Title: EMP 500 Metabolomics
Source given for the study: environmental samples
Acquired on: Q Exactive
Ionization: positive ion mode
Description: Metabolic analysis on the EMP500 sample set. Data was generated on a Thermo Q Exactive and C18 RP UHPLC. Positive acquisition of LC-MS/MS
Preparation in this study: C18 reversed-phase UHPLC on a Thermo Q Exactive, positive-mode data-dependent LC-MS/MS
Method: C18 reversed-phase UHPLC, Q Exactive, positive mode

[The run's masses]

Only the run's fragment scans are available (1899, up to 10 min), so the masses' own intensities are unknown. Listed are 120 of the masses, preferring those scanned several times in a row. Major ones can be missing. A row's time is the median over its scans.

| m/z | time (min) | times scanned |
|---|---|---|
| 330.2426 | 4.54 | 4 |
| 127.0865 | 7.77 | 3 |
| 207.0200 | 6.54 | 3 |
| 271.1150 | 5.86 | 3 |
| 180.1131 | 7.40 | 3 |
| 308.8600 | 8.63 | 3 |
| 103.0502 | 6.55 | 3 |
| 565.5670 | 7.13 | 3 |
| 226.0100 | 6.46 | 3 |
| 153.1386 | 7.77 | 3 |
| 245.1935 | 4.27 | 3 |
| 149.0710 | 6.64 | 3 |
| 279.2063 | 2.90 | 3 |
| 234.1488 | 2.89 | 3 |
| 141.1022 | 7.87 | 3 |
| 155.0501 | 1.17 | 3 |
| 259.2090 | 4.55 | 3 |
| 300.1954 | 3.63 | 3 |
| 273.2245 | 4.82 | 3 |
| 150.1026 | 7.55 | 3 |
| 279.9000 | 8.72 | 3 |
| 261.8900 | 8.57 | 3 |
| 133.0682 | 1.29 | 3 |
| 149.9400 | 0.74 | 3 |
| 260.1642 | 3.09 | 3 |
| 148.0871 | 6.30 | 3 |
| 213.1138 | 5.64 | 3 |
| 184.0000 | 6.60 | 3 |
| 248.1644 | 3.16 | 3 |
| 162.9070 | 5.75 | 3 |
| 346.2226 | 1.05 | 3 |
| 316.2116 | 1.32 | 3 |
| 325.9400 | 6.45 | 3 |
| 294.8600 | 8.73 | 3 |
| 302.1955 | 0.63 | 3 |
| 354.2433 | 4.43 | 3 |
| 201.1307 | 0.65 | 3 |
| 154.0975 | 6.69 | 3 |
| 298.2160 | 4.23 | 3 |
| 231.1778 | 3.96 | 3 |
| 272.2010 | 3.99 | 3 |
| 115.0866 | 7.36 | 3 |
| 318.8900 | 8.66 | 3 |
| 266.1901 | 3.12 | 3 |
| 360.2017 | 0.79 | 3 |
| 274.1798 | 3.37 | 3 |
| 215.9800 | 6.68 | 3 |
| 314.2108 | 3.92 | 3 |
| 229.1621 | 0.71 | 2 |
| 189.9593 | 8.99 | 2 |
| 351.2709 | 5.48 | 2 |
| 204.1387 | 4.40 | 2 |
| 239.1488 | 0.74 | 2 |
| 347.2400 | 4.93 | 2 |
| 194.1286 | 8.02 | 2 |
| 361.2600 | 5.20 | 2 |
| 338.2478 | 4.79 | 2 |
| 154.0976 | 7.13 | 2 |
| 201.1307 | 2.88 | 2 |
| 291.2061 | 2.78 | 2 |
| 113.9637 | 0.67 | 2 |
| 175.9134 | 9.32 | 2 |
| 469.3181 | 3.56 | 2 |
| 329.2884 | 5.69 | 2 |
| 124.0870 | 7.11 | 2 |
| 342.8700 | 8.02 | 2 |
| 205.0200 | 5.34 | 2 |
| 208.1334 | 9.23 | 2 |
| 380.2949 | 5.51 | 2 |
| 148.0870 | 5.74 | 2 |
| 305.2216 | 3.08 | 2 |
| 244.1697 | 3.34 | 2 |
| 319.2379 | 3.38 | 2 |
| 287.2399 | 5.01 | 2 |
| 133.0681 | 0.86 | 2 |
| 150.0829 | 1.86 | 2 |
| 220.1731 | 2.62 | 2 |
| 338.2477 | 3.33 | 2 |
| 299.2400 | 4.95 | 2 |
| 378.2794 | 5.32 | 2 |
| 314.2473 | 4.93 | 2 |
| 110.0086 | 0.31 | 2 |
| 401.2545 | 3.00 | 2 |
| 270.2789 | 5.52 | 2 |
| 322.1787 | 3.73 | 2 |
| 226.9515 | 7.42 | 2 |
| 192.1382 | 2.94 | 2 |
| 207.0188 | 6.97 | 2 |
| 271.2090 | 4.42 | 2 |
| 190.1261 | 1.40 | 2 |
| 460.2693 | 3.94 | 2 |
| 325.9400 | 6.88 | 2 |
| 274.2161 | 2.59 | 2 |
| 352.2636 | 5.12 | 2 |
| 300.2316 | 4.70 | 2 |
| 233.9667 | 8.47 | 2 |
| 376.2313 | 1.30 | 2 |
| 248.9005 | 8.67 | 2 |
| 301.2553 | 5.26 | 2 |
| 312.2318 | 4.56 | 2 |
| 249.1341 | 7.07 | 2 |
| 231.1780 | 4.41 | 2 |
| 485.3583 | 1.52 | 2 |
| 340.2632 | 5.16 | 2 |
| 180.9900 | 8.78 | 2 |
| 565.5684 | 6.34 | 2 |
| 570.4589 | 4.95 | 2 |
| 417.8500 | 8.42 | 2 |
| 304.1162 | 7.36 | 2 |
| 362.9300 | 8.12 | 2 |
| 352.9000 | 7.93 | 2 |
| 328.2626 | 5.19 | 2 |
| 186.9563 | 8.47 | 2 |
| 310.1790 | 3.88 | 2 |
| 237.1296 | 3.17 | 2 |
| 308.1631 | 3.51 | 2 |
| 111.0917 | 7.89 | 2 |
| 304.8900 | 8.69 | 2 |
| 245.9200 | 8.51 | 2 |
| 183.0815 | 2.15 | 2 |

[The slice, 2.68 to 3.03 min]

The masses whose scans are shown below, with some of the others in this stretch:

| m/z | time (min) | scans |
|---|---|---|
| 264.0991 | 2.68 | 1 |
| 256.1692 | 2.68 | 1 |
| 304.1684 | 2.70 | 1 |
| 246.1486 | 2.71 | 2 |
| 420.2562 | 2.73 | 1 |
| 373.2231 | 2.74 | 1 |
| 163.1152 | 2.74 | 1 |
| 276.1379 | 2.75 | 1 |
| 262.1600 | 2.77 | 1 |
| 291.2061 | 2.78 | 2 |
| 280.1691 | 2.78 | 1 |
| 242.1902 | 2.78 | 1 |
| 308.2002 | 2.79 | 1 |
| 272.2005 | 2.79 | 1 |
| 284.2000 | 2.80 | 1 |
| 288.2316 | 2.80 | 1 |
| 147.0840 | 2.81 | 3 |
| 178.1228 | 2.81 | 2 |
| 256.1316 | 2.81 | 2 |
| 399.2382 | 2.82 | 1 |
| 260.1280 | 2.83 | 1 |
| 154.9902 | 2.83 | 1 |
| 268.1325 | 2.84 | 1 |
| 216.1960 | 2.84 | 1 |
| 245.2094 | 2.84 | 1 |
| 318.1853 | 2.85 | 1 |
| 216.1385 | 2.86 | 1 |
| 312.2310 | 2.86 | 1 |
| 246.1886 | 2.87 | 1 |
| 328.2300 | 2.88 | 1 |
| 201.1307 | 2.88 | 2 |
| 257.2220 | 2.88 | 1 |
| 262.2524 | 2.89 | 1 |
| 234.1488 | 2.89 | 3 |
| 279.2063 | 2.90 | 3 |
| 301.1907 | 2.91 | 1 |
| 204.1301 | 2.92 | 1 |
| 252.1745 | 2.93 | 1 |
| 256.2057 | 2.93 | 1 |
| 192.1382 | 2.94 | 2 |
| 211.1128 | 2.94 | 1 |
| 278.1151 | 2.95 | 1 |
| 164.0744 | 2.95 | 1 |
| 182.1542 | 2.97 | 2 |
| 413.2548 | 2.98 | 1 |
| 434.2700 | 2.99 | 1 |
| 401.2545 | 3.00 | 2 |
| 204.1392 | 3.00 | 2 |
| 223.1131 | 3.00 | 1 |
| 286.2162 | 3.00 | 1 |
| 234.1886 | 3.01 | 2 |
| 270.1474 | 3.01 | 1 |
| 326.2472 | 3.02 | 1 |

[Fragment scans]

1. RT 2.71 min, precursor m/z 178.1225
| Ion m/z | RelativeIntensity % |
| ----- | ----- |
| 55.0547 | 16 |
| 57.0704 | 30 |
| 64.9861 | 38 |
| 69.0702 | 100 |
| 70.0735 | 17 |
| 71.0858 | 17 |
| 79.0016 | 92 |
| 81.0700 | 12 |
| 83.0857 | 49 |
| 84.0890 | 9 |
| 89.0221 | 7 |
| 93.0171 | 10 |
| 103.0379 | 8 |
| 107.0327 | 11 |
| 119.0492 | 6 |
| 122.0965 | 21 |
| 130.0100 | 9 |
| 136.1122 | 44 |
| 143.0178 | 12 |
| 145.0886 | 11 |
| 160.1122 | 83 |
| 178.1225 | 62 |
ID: Ion C11H16NO+, likely [M+H]+ of C11H15NO; structure open. (p = 0.82).
Peak assignments: m/z 55.0547 C4H7+; m/z 57.0704 C4H9+; m/z 69.0702 C5H9+; m/z 71.0858 C5H11+; m/z 81.0700 C6H9+ (C5H7NO lost); m/z 83.0857 C6H11+ (C5H5NO lost); m/z 119.0492 C8H7O+ (C3H9N lost); m/z 122.0965 C8H12N+ (C3H4O lost); m/z 136.1122 C9H14N+ (C2H2O lost); m/z 145.0886 C10H11N+•; m/z 160.1122 C11H14N+ (H2O lost); m/z 178.1225 C11H16NO+ (precursor)

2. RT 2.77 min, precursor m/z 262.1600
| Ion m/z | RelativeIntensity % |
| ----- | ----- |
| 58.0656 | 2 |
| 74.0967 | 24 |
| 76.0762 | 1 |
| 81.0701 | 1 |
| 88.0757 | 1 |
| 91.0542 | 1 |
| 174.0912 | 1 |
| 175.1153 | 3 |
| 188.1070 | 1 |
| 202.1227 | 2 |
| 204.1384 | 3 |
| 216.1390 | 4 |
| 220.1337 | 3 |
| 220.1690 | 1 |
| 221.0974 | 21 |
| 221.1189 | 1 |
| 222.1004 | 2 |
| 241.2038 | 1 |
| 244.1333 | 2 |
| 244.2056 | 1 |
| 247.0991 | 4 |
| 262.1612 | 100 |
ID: Small ions: 74.0967 C4H12N+, 58.0656 C3H8N+.

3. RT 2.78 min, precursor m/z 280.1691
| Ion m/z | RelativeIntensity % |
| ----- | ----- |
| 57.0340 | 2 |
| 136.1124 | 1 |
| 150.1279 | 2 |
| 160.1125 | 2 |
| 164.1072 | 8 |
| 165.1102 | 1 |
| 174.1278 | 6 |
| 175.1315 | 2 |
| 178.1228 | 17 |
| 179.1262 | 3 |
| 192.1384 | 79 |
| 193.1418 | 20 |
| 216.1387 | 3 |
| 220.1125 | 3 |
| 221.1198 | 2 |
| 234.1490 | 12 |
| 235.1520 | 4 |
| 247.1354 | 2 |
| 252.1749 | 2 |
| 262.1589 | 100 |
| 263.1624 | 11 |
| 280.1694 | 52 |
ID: Ion formula probably C19H22NO+. (p = 0.53).
Peak assignments: m/z 164.1072 C10H14NO+; m/z 174.1278 C12H16N+; m/z 178.1228 C11H16NO+; m/z 192.1384 C12H18NO+ (C7H4 lost); m/z 262.1589 C19H20N+ (H2O lost); m/z 280.1694 C19H22NO+ (precursor)

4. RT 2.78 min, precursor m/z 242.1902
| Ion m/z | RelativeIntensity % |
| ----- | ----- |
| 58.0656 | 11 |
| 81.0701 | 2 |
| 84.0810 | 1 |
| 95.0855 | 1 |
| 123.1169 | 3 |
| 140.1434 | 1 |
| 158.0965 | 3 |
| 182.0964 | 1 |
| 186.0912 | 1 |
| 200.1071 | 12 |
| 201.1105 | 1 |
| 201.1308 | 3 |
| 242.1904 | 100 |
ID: Composition C17H24N+; not identified further. A better scan would help confirm this. (p = 0.92).
Peak assignments: m/z 58.0656 C3H8N+; m/z 81.0701 C6H9+; m/z 84.0810 C5H10N+; m/z 95.0855 C7H11+; m/z 123.1169 C9H15+; m/z 140.1434 C9H18N+; m/z 158.0965 C11H12N+ (C6H12 lost); m/z 242.1904 C17H24N+ (precursor)

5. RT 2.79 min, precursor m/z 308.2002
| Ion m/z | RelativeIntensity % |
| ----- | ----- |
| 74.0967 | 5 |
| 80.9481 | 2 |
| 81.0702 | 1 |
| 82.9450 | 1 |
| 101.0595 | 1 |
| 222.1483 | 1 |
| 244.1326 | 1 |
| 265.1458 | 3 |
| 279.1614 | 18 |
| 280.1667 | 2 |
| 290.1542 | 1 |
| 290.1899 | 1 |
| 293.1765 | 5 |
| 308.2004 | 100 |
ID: Ion formula probably C21H26NO+. (p = 0.56).
Peak assignments: m/z 74.0967 C4H12N+; m/z 265.1458 C18H19NO+•; m/z 279.1614 C19H21NO+•; m/z 290.1899 C21H24N+ (H2O lost); m/z 293.1765 C20H23NO+•; m/z 308.2004 C21H26NO+ (precursor)

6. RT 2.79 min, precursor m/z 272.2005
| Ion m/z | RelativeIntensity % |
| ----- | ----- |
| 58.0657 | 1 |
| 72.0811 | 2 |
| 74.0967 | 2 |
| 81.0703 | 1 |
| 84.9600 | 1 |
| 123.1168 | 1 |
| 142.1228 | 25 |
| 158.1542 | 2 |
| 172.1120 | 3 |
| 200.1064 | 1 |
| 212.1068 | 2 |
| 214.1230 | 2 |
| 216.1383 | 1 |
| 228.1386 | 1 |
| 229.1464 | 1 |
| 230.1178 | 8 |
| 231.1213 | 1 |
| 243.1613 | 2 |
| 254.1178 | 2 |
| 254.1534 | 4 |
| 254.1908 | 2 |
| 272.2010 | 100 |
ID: Ion C18H26NO+, likely [M+H]+ of C18H25NO; structure open. A better scan would help confirm this. (p = 0.73).
Peak assignments: m/z 58.0657 C3H8N+; m/z 72.0811 C4H10N+; m/z 74.0967 C4H12N+; m/z 123.1168 C9H15+; m/z 142.1228 C8H16NO+; m/z 158.1542 C9H20NO+; m/z 172.1120 C12H14N+; m/z 214.1230 C14H16NO+ (C4H10 lost); m/z 216.1383 C14H18NO+ (C4H8 lost); m/z 228.1386 C15H18NO+ (C3H8 lost); m/z 254.1908 C18H24N+ (H2O lost); m/z 272.2010 C18H26NO+ (precursor)

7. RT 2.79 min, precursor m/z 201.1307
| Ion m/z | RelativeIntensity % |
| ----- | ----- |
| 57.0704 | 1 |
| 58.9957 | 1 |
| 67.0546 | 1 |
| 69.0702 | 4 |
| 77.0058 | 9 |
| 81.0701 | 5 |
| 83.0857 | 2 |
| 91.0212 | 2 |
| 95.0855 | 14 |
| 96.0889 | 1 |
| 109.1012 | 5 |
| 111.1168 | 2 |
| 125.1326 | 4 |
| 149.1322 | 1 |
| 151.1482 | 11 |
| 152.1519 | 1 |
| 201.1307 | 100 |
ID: Composition C11H21OS+; not identified further. (p = 0.99).
Peak assignments: m/z 57.0704 C4H9+; m/z 58.9957 C2H3S+; m/z 67.0546 C5H7+; m/z 69.0702 C5H9+; m/z 77.0058 C2H5OS+; m/z 81.0701 C6H9+; m/z 83.0857 C6H11+; m/z 91.0212 C3H7OS+; m/z 95.0855 C7H11+; m/z 109.1012 C8H13+ (C3H8OS lost); m/z 111.1168 C8H15+ (C3H6OS lost); m/z 125.1326 C9H17+ (C2H4OS lost); m/z 149.1322 C11H17+; m/z 151.1482 C11H19+ (H2OS lost); m/z 201.1307 C11H21OS+ (precursor)

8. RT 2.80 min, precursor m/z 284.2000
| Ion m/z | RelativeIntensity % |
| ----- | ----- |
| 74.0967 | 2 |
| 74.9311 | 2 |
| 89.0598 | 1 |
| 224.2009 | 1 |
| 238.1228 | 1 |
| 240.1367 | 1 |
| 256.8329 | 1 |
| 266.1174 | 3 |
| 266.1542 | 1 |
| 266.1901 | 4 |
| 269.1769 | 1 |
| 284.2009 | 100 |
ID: Ion formula probably C19H26NO+. A better scan would help confirm this.

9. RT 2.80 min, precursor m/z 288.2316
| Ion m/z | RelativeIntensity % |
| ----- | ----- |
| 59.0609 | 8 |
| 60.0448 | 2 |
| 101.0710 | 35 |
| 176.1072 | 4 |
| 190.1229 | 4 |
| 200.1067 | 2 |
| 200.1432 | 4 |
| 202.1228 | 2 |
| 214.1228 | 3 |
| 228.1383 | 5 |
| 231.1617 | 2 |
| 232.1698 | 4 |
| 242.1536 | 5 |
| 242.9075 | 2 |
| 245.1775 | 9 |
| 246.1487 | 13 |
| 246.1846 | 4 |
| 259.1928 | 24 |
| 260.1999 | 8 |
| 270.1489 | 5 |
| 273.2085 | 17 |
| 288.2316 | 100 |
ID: Ion C19H30NO+, likely [M+H]+ of C19H29NO; structure open. (p = 0.78).
Peak assignments: m/z 60.0448 C2H6NO+; m/z 176.1072 C11H14NO+; m/z 190.1229 C12H16NO+ (C7H14 lost); m/z 200.1432 C14H18N+ (C5H12O lost); m/z 202.1228 C13H16NO+ (C6H14 lost); m/z 232.1698 C15H22NO+ (C4H8 lost); m/z 245.1775 C16H23NO+•; m/z 246.1846 C16H24NO+ (C3H6 lost); m/z 259.1928 C17H25NO+•; m/z 260.1999 C17H26NO+ (C2H4 lost); m/z 273.2085 C18H27NO+•; m/z 288.2316 C19H30NO+ (precursor)

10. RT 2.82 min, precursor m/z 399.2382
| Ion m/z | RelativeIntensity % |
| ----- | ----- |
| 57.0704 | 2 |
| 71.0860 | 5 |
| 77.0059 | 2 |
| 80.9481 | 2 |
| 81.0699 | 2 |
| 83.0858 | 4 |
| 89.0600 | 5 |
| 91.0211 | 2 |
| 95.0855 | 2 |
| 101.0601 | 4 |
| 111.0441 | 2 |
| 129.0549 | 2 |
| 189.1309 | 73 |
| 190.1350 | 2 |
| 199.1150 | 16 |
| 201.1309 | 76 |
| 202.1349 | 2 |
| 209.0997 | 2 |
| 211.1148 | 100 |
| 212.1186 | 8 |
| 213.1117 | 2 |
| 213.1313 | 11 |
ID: Ion C20H40NaO2S2+, likely [2M+Na]+ of C10H20OS; structure open. Another ion of the same compound would help confirm this. (p = 0.75).
Peak assignments: m/z 71.0860 C5H11+; m/z 83.0858 C6H11+; m/z 189.1309 C10H21OS+; m/z 199.1150 C11H19OS+; m/z 201.1309 C11H21OS+; m/z 211.1148 C12H19OS+; m/z 213.1313 C12H21OS+

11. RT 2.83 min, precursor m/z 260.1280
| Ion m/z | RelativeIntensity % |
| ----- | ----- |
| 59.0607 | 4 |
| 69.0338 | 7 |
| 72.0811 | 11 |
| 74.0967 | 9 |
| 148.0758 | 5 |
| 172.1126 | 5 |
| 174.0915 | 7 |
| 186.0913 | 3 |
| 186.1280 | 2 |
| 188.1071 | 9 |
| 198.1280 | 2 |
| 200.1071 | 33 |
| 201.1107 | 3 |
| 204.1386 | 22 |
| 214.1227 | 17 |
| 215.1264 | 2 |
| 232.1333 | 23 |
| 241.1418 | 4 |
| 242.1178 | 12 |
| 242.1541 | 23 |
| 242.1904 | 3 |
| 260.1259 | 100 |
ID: Losses from the precursor: H2O to 242.1178, CO to 232.1333, CH2O2 to 214.1227, C2H4O2 to 200.1071. Small ions: 172.1126 C12H14N+, 74.0967 C4H12N+, 72.0811 C4H10N+, 59.0607 C2H7N2+.

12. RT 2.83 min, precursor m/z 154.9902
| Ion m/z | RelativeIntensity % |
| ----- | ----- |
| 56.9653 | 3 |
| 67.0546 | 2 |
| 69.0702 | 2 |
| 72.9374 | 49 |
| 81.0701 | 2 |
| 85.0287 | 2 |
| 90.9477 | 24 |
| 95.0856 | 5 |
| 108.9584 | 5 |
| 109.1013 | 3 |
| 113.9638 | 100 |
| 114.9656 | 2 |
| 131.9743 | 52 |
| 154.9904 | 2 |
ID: Reads as inorganic or metal-containing ion. (p = 0.80)

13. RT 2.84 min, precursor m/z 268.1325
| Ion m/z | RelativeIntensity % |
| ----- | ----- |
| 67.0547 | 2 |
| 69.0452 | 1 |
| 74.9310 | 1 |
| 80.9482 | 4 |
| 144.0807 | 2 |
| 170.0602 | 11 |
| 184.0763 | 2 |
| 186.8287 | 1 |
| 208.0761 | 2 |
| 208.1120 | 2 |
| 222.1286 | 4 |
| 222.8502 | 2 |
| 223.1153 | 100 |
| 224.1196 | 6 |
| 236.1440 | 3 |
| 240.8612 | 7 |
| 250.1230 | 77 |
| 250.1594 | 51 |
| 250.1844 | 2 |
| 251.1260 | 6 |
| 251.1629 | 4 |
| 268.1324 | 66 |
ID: Ion formula probably C17H18NO2+. A better scan would help confirm this.

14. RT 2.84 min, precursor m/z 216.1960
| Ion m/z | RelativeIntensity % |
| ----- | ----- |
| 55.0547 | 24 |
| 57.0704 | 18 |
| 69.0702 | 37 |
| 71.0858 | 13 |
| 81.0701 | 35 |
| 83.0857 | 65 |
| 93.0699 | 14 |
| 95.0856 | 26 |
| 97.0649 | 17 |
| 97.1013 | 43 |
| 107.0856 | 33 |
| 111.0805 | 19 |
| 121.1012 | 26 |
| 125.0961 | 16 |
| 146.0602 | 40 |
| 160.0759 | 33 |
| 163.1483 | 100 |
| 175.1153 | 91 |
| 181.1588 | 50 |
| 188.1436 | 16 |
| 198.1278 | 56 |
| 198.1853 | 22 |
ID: Ion C12H26NO2+, likely [M+H]+ of C12H25NO2; structure open. (p = 0.84).
Possible structures for C12H25NO2 [M+H]+ (probability): 12-hydroxydodecanamide, NC(=O)CCCCCCCCCCCO: 0.16; 12-Aminododecanoic acid, NCCCCCCCCCCCC(=O)O: 0.04; none of these: 0.80
Peak assignments: m/z 55.0547 C4H7+; m/z 57.0704 C4H9+; m/z 69.0702 C5H9+; m/z 71.0858 C5H11+; m/z 81.0701 C6H9+; m/z 83.0857 C6H11+; m/z 93.0699 C7H9+; m/z 95.0856 C7H11+; m/z 97.0649 C6H9O+; m/z 97.1013 C7H13+; m/z 107.0856 C8H11+; m/z 111.0805 C7H11O+; m/z 121.1012 C9H13+; m/z 163.1483 C12H19+ (2 H2O + NH3 lost); m/z 181.1588 C12H21O+ (H2O + NH3 lost); m/z 198.1853 C12H24NO+ (H2O lost)

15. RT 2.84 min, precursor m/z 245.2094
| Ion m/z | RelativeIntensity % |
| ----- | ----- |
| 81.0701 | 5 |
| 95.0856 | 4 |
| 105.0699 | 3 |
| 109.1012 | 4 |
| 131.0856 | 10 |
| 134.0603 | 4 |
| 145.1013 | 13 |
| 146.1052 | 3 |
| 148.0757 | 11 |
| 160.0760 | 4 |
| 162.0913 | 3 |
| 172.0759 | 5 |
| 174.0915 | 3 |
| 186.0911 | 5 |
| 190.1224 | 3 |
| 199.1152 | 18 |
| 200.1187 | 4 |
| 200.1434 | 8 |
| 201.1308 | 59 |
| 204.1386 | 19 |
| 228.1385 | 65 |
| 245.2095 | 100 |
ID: No confident match or formula.

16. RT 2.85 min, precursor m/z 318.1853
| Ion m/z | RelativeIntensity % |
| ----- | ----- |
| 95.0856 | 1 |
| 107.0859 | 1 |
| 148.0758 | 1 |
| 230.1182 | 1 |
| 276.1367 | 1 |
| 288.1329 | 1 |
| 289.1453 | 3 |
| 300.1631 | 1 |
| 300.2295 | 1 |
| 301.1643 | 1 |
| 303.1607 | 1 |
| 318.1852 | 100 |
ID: Ion formula probably C22H24NO+. (p = 0.65).
Possible structures for C22H23NO [M+H]+ (probability): CC=Cc1c(C)n(C)c2cc3c(cc12)Oc1ccccc1C3CC: 0.10; 3-methyl-1-(3-methylphenyl)-2-phenyl-6-propylpyridin-4-one, CCCc1cc(=O)c(C)c(-c2ccccc2)n1-c1cccc(C)c1: 0.05; 3-methyl-1-(4-methylphenyl)-2-phenyl-6-propylpyridin-4-one, CCCc1cc(=O)c(C)c(-c2ccccc2)n1-c1ccc(C)cc1: 0.04; none of these: 0.81
Peak assignments: m/z 95.0856 C7H11+; m/z 107.0859 C8H11+; m/z 148.0758 C9H10NO+; m/z 276.1367 C19H18NO+ (C3H6 lost); m/z 289.1453 C20H19NO+•; m/z 303.1607 C21H21NO+•; m/z 318.1852 C22H24NO+ (precursor)

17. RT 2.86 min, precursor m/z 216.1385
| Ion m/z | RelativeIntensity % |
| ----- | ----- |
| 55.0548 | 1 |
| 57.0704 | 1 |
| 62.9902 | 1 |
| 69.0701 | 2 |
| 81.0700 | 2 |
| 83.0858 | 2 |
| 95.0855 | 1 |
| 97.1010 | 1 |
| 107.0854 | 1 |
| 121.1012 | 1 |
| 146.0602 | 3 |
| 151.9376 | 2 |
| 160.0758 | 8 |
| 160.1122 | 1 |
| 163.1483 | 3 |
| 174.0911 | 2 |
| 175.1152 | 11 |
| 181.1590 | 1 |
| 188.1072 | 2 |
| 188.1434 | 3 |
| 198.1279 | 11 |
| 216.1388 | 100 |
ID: Composition C14H18NO+; not identified further. (p = 1.00).
Peak assignments: m/z 55.0548 C4H7+; m/z 57.0704 C4H9+; m/z 69.0701 C5H9+; m/z 81.0700 C6H9+; m/z 83.0858 C6H11+; m/z 95.0855 C7H11+; m/z 97.1010 C7H13+; m/z 107.0854 C8H11+; m/z 121.1012 C9H13+ (C5H5NO lost); m/z 146.0602 C9H8NO+ (C5H10 lost); m/z 160.0758 C10H10NO+ (C4H8 lost); m/z 160.1122 C11H14N+ (C3H4O lost); m/z 174.0911 C11H12NO+ (C3H6 lost); m/z 188.1072 C12H14NO+ (C2H4 lost); m/z 188.1434 C13H18N+ (CO lost); m/z 198.1279 C14H16N+ (H2O lost); m/z 216.1388 C14H18NO+ (precursor)

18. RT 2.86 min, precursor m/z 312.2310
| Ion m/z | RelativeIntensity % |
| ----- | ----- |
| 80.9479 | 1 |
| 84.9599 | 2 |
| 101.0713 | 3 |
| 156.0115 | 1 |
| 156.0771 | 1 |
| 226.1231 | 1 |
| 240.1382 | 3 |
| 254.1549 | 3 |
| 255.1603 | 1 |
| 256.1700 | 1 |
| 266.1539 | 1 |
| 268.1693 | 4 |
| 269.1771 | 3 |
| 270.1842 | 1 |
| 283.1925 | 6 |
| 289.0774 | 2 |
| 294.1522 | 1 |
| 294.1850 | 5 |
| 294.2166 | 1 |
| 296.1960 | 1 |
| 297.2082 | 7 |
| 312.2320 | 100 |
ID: Ion formula probably C21H30NO+. (p = 0.81).
Possible structures for C21H29NO [M+H]+ (probability): CCc1nc(C(C)C)ccc1-c1cc(C(C)(C)C)ccc1OC: 0.15; 5-(3,4-diethyl-5-propylphenyl)-1,3,4-trimethylpyridin-2-one, CCCc1cc(-c2cn(C)c(=O)c(C)c2C)cc(CC)c1CC: 0.05; none of these: 0.80
Peak assignments: m/z 226.1231 C15H16NO+ (C6H14 lost); m/z 240.1382 C16H18NO+ (C5H12 lost); m/z 254.1549 C17H20NO+ (C4H10 lost); m/z 256.1700 C17H22NO+ (C4H8 lost); m/z 268.1693 C18H22NO+ (C3H8 lost); m/z 269.1771 C18H23NO+•; m/z 270.1842 C18H24NO+ (C3H6 lost); m/z 283.1925 C19H25NO+•; m/z 297.2082 C20H27NO+•; m/z 312.2320 C21H30NO+ (precursor)

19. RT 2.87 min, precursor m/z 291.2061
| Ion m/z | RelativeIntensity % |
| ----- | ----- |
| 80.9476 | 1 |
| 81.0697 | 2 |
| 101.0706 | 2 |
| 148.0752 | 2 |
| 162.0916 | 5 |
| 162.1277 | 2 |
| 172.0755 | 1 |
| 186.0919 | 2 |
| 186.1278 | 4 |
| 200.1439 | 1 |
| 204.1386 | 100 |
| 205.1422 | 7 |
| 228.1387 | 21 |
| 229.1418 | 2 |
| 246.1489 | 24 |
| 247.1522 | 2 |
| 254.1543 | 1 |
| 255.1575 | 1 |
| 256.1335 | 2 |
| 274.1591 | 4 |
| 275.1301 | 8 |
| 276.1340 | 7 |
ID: Ranked ion formulas (unconfirmed): C17H27N2O2+, score 0.30. Losses from the precursor: C2H7N to 246.1489.

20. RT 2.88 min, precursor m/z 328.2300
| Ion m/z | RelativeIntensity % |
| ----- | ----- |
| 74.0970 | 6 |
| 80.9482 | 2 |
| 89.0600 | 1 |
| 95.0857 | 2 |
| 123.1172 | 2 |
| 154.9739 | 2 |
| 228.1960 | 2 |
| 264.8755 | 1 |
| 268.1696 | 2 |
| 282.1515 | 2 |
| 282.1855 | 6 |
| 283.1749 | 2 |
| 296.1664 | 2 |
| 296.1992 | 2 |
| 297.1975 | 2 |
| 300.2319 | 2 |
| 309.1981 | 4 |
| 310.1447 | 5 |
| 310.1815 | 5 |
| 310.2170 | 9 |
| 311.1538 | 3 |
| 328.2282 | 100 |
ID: Small ions: 123.1172 C9H15+, 95.0857 C7H11+, 89.0600 C4H9O2+, 74.0970 C4H12N+. Possible markers: 89.0600 (polyethylene glycol unit).

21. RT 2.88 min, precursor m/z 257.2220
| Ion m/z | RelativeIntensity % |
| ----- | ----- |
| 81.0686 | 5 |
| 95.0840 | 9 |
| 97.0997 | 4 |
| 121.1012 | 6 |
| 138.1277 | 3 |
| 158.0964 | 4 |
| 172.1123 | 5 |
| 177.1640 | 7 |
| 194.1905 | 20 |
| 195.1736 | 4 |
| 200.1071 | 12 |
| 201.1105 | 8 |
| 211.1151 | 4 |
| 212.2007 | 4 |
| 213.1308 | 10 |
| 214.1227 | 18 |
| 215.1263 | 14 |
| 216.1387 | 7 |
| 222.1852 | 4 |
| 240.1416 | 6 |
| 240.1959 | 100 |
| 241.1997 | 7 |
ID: Ion formula probably C14H29N2O2+. (p = 0.84).
Peak assignments: m/z 121.1012 C9H13+; m/z 177.1640 C13H21+; m/z 194.1905 C13H24N+ (CH5NO2 lost); m/z 222.1852 C14H24NO+ (H2O + NH3 lost); m/z 240.1959 C14H26NO2+ (NH3 lost)

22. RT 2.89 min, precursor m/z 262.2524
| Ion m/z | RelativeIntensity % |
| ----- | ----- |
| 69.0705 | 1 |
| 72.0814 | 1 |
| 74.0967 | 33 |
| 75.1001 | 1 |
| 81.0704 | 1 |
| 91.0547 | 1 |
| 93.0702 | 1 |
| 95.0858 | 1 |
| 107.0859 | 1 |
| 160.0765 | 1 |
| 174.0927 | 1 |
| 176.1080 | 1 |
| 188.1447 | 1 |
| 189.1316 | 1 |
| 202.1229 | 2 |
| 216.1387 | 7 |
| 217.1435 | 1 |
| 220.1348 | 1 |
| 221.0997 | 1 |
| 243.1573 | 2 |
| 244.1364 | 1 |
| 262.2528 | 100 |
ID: Ion formula probably C18H32N+. (p = 0.60).
Peak assignments: m/z 74.0967 C4H12N+; m/z 262.2528 C18H32N+ (precursor)

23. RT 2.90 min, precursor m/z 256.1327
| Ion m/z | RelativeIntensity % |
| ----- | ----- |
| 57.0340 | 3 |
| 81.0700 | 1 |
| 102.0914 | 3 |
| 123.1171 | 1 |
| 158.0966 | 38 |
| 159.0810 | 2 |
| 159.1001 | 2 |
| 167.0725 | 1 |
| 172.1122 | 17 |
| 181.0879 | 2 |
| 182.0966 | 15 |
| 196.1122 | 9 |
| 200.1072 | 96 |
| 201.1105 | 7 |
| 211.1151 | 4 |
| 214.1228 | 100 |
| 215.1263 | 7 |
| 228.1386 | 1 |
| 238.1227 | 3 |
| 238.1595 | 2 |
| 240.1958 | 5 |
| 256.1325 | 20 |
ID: Composition C14H19NNaO2+; not identified further. Another ion of the same compound would help confirm this. (p = 0.94).
Peak assignments: m/z 158.0966 C11H12N+ (C3H7NaO2 lost); m/z 172.1122 C12H14N+ (C2H5NaO2 lost); m/z 182.0966 C13H12N+; m/z 196.1122 C14H14N+; m/z 200.1072 C13H14NO+; m/z 214.1228 C14H16NO+; m/z 256.1325 C14H19NNaO2+ (precursor)

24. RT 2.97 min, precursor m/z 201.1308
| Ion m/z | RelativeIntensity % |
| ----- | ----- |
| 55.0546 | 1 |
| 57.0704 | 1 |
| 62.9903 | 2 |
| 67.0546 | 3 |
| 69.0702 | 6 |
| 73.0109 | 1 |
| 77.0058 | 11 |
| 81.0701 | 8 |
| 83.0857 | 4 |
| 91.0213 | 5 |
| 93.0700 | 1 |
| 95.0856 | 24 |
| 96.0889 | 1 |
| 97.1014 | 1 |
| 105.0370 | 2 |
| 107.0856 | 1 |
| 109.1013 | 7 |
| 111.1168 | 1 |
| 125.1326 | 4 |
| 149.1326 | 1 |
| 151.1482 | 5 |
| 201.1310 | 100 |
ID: Composition C11H21OS+; not identified further. (p = 0.99).
Peak assignments: m/z 57.0704 C4H9+; m/z 62.9903 CH3OS+; m/z 67.0546 C5H7+; m/z 69.0702 C5H9+; m/z 73.0109 C3H5S+; m/z 77.0058 C2H5OS+; m/z 81.0701 C6H9+; m/z 83.0857 C6H11+; m/z 91.0213 C3H7OS+; m/z 93.0700 C7H9+; m/z 95.0856 C7H11+; m/z 105.0370 C4H9OS+ (C7H12 lost); m/z 109.1013 C8H13+ (C3H8OS lost); m/z 111.1168 C8H15+ (C3H6OS lost); m/z 125.1326 C9H17+ (C2H4OS lost); m/z 149.1326 C11H17+; m/z 151.1482 C11H19+ (H2OS lost); m/z 201.1310 C11H21OS+ (precursor)

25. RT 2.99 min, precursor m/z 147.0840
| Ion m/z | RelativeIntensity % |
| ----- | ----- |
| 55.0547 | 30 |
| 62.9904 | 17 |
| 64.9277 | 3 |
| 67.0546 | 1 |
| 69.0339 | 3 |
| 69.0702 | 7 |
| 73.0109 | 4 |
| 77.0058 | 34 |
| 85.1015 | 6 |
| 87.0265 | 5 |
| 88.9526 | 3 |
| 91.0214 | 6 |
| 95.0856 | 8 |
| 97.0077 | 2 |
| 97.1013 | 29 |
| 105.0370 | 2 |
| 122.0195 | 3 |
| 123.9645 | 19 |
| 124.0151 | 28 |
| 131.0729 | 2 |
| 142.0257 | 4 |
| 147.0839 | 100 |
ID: Ion C7H15OS+, likely [M+H]+ of C7H14OS; structure open. (p = 0.81).
Peak assignments: m/z 55.0547 C4H7+ (C3H8OS lost); m/z 62.9904 CH3OS+ (C6H12 lost); m/z 67.0546 C5H7+; m/z 69.0339 C4H5O+; m/z 69.0702 C5H9+ (C2H6OS lost); m/z 73.0109 C3H5S+ (C4H10O lost); m/z 77.0058 C2H5OS+ (C5H10 lost); m/z 85.1015 C6H13+ (CH2OS lost); m/z 87.0265 C4H7S+ (C3H8O lost); m/z 91.0214 C3H7OS+ (C4H8 lost); m/z 95.0856 C7H11+; m/z 97.1013 C7H13+ (H2OS lost); m/z 105.0370 C4H9OS+ (C3H6 lost); m/z 147.0839 C7H15OS+ (precursor)

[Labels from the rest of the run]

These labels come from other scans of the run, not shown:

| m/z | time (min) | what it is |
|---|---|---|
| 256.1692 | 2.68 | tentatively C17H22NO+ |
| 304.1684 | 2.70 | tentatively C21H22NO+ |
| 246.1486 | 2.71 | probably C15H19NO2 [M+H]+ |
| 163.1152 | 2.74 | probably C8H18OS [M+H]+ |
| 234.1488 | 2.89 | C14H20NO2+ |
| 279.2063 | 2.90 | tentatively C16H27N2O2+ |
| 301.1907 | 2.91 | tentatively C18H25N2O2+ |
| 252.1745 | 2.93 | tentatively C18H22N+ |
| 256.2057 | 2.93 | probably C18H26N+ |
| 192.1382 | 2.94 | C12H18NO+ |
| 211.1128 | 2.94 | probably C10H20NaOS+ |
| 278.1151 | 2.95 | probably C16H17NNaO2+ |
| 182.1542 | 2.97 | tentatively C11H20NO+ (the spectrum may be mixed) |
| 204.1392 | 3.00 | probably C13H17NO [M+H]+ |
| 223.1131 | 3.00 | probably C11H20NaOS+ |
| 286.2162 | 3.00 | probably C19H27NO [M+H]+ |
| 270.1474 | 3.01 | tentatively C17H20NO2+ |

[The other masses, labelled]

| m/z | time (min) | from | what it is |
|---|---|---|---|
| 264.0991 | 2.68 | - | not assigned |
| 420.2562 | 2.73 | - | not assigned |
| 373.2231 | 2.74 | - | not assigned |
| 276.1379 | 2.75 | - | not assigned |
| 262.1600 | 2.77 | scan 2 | not assigned |
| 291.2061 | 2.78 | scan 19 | not assigned |
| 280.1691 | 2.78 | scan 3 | tentatively C19H22NO+ |
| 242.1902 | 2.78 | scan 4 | probably C17H24N+ |
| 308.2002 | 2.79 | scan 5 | tentatively C21H26NO+ |
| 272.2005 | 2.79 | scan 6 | probably C18H25NO [M+H]+ |
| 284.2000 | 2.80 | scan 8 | tentatively C19H26NO+ |
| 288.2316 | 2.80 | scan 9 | probably C19H29NO [M+H]+ |
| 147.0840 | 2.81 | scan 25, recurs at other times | probably C7H14OS [M+H]+ (perhaps background, or a peak's tail) |
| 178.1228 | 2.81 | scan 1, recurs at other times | probably C11H15NO [M+H]+ (perhaps background, or a peak's tail) |
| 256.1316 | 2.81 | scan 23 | probably C14H19NNaO2+ |
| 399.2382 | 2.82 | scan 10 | probably C10H20OS [2M+Na]+ |
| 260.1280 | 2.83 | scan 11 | not assigned |
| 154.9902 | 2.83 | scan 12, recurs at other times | probably an inorganic or metal-containing ion (perhaps background, or a peak's tail) |
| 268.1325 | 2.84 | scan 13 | tentatively C17H18NO2+ |
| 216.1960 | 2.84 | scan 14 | probably C12H25NO2 [M+H]+ |
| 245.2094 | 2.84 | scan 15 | not assigned |
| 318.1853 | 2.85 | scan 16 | tentatively C22H24NO+ |
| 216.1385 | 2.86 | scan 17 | C14H18NO+ |
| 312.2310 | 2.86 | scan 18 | tentatively C21H30NO+ |
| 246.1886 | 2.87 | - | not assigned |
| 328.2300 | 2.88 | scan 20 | not assigned |
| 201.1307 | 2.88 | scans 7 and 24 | C11H21OS+ |
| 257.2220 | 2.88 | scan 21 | tentatively C14H29N2O2+ |
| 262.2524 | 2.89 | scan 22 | tentatively C18H32N+ |
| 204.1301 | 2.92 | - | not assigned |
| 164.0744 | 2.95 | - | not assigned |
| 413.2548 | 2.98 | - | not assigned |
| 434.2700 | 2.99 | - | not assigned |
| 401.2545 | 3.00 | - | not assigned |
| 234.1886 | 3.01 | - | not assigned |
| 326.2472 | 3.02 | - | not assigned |